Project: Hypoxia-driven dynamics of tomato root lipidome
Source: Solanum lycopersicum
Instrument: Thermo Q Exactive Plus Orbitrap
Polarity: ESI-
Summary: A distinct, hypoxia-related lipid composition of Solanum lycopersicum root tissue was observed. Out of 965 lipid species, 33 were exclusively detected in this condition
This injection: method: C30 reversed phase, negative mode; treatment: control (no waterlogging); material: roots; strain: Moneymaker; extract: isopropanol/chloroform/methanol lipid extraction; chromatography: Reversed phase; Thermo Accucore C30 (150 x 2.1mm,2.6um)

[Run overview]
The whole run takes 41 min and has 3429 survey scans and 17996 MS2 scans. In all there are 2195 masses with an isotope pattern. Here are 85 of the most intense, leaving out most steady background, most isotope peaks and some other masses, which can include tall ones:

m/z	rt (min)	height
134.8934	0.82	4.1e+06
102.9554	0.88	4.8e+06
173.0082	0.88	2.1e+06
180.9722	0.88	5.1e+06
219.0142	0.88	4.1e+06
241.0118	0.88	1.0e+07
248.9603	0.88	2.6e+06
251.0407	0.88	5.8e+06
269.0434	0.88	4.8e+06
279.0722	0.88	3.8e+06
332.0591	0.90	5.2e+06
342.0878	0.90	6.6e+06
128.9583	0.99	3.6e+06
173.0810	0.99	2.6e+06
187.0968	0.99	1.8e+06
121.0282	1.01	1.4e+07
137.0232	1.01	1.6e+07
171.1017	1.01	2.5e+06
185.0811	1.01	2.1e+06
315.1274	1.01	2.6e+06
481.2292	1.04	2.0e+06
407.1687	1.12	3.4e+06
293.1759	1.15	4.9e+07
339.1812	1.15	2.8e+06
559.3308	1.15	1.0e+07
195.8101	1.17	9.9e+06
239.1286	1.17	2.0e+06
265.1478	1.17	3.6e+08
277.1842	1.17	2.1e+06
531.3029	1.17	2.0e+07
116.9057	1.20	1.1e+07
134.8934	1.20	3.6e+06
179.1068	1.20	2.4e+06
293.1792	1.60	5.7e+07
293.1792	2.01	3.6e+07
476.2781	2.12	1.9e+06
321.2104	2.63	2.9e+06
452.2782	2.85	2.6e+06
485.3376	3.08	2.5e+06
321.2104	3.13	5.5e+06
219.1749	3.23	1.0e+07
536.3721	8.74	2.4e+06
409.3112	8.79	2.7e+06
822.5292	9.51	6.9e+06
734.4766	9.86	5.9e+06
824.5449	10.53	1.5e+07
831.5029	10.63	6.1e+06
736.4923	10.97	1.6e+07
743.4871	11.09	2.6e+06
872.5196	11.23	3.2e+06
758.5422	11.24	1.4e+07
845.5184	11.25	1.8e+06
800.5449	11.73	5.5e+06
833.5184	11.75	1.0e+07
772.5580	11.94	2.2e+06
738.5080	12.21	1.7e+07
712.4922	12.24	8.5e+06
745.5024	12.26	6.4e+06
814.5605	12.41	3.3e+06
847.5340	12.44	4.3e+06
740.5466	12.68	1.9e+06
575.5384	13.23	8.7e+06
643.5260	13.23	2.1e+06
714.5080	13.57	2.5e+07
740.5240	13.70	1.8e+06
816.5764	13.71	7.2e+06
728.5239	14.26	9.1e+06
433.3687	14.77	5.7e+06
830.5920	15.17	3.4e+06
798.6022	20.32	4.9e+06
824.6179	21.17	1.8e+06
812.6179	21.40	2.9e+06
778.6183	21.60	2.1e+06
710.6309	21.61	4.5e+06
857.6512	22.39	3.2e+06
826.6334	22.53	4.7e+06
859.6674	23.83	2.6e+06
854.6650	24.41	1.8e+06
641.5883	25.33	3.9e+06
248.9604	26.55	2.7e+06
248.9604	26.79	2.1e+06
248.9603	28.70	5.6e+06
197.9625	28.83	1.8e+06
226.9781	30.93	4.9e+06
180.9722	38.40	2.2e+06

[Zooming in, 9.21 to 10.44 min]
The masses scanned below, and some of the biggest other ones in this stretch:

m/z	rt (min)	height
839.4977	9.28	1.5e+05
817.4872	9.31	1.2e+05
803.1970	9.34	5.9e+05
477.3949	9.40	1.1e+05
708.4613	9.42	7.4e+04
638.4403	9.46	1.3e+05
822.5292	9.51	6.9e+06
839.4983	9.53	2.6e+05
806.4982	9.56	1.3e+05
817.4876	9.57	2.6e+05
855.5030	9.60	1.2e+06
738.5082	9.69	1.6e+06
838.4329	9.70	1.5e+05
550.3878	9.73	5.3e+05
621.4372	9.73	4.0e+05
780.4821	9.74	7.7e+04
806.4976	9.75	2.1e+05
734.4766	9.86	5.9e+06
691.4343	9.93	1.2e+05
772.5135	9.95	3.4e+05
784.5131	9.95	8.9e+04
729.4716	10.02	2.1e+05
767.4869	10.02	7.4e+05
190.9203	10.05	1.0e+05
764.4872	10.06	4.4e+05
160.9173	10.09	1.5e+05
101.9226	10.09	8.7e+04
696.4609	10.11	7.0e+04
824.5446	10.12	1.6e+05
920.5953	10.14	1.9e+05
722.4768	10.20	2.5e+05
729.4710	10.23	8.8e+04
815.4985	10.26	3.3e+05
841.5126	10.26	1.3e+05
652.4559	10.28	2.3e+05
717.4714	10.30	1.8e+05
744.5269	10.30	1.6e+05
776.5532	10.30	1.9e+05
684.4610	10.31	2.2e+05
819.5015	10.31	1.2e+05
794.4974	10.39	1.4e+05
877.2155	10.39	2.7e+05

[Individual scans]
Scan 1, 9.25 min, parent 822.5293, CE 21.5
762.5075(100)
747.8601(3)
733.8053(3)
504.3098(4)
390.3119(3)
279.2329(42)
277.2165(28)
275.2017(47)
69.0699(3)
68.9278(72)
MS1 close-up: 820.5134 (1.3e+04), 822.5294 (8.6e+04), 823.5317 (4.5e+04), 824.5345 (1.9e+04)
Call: Lipid: PC 36:6 (C44H76NO8P, [M+HCOO]-). Only the total of carbons and double bonds is known.
Assigned peaks: m/z 762.5075 C43H73NO8P-; m/z 504.3098 C25H47NO7P-; m/z 279.2329 C18H31O2-; m/z 277.2165 C18H29O2-; m/z 275.2017 C18H27O2-

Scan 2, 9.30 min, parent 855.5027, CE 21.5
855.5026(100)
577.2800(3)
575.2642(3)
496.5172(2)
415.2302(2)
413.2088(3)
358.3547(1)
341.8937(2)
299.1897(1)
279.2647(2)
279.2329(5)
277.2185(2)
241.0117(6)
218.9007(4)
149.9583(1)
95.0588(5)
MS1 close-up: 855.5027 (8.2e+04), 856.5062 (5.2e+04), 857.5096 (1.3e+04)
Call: phosphatidylinositol; PI 18:2_18:3; C45H77O13P; [M-H]-. Chain lengths come from the fragments; sn-positions and double-bond positions are open.
Assigned peaks: m/z 855.5026 C45H76O13P- (precursor); m/z 413.2088 C21H34O6P-; m/z 279.2329 C18H31O2-; m/z 241.0117 C6H10O8P-

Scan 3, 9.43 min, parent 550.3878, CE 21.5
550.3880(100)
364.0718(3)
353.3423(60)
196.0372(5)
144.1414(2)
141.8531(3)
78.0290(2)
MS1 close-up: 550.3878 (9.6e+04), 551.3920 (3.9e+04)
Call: Lipid: LPE 23:0 (C28H58NO7P, [M-H]-).
Assigned peaks: m/z 550.3880 C28H57NO7P- (precursor); m/z 353.3423 C23H45O2-; m/z 196.0372 C5H11NO5P-

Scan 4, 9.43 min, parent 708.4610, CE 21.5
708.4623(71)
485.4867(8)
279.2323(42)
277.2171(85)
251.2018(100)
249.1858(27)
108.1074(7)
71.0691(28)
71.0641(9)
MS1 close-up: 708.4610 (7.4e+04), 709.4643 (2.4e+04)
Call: C39H67NO8P-; most likely C39H68NO8P as [M-H]-. No structure assigned. Estimated probability 0.97. Likely class: Glycerophospholipids.
Assigned peaks: m/z 708.4623 C39H67NO8P- (precursor); m/z 279.2323 C18H31O2-; m/z 277.2171 C18H29O2-; m/z 251.2018 C16H27O2-; m/z 249.1858 C16H25O2-

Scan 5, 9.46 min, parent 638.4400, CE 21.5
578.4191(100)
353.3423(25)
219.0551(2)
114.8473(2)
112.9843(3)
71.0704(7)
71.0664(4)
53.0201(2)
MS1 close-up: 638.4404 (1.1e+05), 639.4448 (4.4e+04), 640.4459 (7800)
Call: lysophosphatidylcholine; LPC 23:0; C31H64NO7P; [M+HCOO]-.
Assigned peaks: m/z 578.4191 C30H61NO7P-; m/z 353.3423 C23H45O2-

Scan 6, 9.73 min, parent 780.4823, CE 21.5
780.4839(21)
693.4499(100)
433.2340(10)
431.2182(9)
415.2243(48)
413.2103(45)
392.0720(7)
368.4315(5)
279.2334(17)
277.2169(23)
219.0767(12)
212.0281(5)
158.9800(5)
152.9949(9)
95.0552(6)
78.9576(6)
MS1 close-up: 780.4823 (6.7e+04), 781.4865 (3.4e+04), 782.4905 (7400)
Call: phosphatidylserine; PS 18:2_18:3; C42H72NO10P; [M-H]-. Double-bond positions are not determined.
Assigned peaks: m/z 780.4839 C42H71NO10P- (precursor); m/z 693.4499 C39H66O8P-; m/z 415.2243 C21H36O6P-; m/z 413.2103 C21H34O6P-; m/z 279.2334 C18H31O2-; m/z 277.2169 C18H29O2-; m/z 152.9949 C3H6O5P-

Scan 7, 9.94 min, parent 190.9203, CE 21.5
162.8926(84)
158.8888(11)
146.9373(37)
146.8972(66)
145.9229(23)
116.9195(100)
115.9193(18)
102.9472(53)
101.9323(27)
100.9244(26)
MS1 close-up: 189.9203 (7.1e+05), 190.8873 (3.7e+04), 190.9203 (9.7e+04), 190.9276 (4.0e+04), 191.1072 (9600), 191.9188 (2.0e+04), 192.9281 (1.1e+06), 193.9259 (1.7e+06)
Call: Likely inorganic or metal-containing ion. Estimated probability 0.80.

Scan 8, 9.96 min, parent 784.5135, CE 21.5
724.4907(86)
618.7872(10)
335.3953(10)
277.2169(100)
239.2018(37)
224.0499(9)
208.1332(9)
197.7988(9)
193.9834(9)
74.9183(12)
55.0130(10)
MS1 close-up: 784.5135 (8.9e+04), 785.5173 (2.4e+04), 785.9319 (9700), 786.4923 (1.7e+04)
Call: Level 3: PC 15:1_18:3 | C41H74NO8P | [M+HCOO]-. Chain lengths come from the fragments; sn-positions and double-bond positions are open.
Assigned peaks: m/z 724.4907 C40H71NO8P-; m/z 277.2169 C18H29O2-; m/z 239.2018 C15H27O2-; m/z 208.1332 C12H18NO2-

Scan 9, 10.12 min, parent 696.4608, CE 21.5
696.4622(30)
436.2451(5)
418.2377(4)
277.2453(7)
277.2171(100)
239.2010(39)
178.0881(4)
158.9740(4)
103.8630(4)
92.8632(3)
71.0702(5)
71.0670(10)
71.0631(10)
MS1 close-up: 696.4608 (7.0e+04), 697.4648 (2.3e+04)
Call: Tentative composition C38H67NO8P-.
Assigned peaks: m/z 696.4622 C38H67NO8P- (precursor); m/z 277.2171 C18H29O2-; m/z 239.2010 C15H27O2-

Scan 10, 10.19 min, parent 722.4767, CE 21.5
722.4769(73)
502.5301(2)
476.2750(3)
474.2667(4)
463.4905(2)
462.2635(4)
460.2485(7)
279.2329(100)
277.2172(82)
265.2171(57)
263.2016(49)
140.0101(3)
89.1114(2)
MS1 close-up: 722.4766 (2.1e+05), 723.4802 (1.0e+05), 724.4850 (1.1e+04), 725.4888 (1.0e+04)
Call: C40H69NO8P-; most likely C40H70NO8P as [M-H]-. No structure assigned. Estimated probability 0.99. Likely class: Glycerophospholipids.
Assigned peaks: m/z 722.4769 C40H69NO8P- (precursor); m/z 279.2329 C18H31O2-; m/z 277.2172 C18H29O2-; m/z 265.2171 C17H29O2-; m/z 263.2016 C17H27O2-

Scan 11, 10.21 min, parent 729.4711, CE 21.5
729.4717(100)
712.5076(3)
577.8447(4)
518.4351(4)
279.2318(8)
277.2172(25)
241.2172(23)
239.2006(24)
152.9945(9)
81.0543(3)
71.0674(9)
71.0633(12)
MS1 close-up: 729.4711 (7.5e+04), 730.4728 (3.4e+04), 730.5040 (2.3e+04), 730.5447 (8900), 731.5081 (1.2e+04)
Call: Lipid: PG 33:3 (C39H71O10P, [M-H]-). Only the total of carbons and double bonds is known.
Assigned peaks: m/z 729.4717 C39H70O10P- (precursor); m/z 518.4351 C33H58O4-•; m/z 279.2318 C18H31O2-; m/z 277.2172 C18H29O2-; m/z 241.2172 C15H29O2-; m/z 239.2006 C15H27O2-

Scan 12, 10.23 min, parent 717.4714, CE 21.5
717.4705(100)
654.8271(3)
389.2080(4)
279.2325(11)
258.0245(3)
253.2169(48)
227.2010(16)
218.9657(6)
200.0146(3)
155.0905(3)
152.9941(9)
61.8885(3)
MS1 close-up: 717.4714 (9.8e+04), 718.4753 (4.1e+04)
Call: Composition C38H70O10P-; not identified further. Estimated probability 1.00. Likely class: Glycerophospholipids.
Assigned peaks: m/z 717.4705 C38H70O10P- (precursor); m/z 279.2325 C18H31O2-; m/z 253.2169 C16H29O2-; m/z 227.2010 C14H27O2-

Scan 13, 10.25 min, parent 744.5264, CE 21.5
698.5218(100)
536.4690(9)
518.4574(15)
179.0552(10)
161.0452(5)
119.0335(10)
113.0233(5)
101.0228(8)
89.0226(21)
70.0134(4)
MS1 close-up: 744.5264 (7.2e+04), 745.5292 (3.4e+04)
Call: Composition C40H74NO11-; not identified further. Estimated probability 0.98. Likely class: Sphingolipids.
Assigned peaks: m/z 698.5218 C39H72NO9-; m/z 536.4690 C33H62NO4-; m/z 518.4574 C33H60NO3-; m/z 179.0552 C6H11O6-; m/z 161.0452 C6H9O5-; m/z 113.0233 C5H5O3-

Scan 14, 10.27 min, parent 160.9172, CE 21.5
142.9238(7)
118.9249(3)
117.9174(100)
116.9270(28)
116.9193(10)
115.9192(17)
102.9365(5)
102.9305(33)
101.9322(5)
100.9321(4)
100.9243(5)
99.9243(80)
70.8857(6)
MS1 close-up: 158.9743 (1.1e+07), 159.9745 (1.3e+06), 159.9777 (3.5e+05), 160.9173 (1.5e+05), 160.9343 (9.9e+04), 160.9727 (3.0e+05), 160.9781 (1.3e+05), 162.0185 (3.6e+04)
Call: Likely inorganic or metal-containing ion. Estimated probability 0.80. The spectrum may be mixed.

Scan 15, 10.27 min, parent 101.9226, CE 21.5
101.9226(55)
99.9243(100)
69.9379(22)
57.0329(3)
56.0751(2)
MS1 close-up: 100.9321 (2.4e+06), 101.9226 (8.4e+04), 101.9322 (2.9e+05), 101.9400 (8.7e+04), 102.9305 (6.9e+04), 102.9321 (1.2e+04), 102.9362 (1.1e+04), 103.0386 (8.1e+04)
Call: Likely inorganic or metal-containing ion. Estimated probability 0.65. The spectrum may be mixed.

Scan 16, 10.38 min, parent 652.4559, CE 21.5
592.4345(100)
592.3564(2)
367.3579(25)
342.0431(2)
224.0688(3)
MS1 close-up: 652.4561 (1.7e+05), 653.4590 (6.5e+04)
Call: Lipid: LPC 24:0 (C32H66NO7P, [M+HCOO]-).
Assigned peaks: m/z 592.4345 C31H63NO7P-; m/z 367.3579 C24H47O2-

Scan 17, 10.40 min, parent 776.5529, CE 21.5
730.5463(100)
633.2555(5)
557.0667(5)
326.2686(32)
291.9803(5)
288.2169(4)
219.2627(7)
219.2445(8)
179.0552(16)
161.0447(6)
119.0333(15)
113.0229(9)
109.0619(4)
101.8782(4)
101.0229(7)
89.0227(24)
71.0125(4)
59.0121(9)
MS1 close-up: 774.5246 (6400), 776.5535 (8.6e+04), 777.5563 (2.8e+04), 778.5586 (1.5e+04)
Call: Composition C41H78NO12-; not identified further. Estimated probability 0.99.
Assigned peaks: m/z 730.5463 C40H76NO10-; m/z 288.2169 C15H30NO4-; m/z 179.0552 C6H11O6-; m/z 161.0447 C6H9O5-

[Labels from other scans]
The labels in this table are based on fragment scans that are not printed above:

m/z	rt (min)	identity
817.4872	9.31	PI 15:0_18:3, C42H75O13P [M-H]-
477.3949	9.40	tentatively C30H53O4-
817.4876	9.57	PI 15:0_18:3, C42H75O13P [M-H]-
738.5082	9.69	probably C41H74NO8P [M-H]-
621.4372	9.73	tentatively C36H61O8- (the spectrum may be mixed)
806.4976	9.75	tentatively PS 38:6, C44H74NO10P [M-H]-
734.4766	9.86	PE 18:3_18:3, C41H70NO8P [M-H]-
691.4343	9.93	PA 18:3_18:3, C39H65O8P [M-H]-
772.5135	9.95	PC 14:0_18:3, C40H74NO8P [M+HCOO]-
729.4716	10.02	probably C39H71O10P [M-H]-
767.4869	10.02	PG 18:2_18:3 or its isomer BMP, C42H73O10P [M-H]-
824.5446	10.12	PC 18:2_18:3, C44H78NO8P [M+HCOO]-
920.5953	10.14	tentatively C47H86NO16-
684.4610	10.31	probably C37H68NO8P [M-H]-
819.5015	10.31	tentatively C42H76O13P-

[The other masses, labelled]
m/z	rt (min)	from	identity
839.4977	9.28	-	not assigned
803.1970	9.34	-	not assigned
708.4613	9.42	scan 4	probably C39H68NO8P [M-H]-
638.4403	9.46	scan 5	LPC 23:0, C31H64NO7P [M+HCOO]-
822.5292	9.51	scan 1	PC 36:6, C44H76NO8P [M+HCOO]-
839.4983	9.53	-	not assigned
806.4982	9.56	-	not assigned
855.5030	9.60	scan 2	PI 18:2_18:3, C45H77O13P [M-H]-
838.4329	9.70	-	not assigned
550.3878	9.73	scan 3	LPE 23:0, C28H58NO7P [M-H]-
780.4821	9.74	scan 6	PS 18:2_18:3, C42H72NO10P [M-H]-
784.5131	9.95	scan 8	PC 15:1_18:3, C41H74NO8P [M+HCOO]-
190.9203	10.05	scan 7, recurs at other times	probably an inorganic or metal-containing ion (perhaps background, or a peak's tail)
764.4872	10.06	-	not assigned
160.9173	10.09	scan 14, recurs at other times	probably an inorganic or metal-containing ion (perhaps background, or a peak's tail)
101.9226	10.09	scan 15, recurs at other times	probably an inorganic or metal-containing ion (perhaps background, or a peak's tail)
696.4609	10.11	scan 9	tentatively C38H67NO8P-
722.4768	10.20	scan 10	probably C40H70NO8P [M-H]-
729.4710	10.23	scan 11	PG 33:3 or its isomer BMP, C39H71O10P [M-H]-
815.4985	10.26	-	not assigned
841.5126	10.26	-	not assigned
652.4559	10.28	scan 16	LPC 24:0, C32H66NO7P [M+HCOO]-
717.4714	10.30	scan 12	C38H70O10P-
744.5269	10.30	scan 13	C40H74NO11-
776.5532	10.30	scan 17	C41H78NO12-
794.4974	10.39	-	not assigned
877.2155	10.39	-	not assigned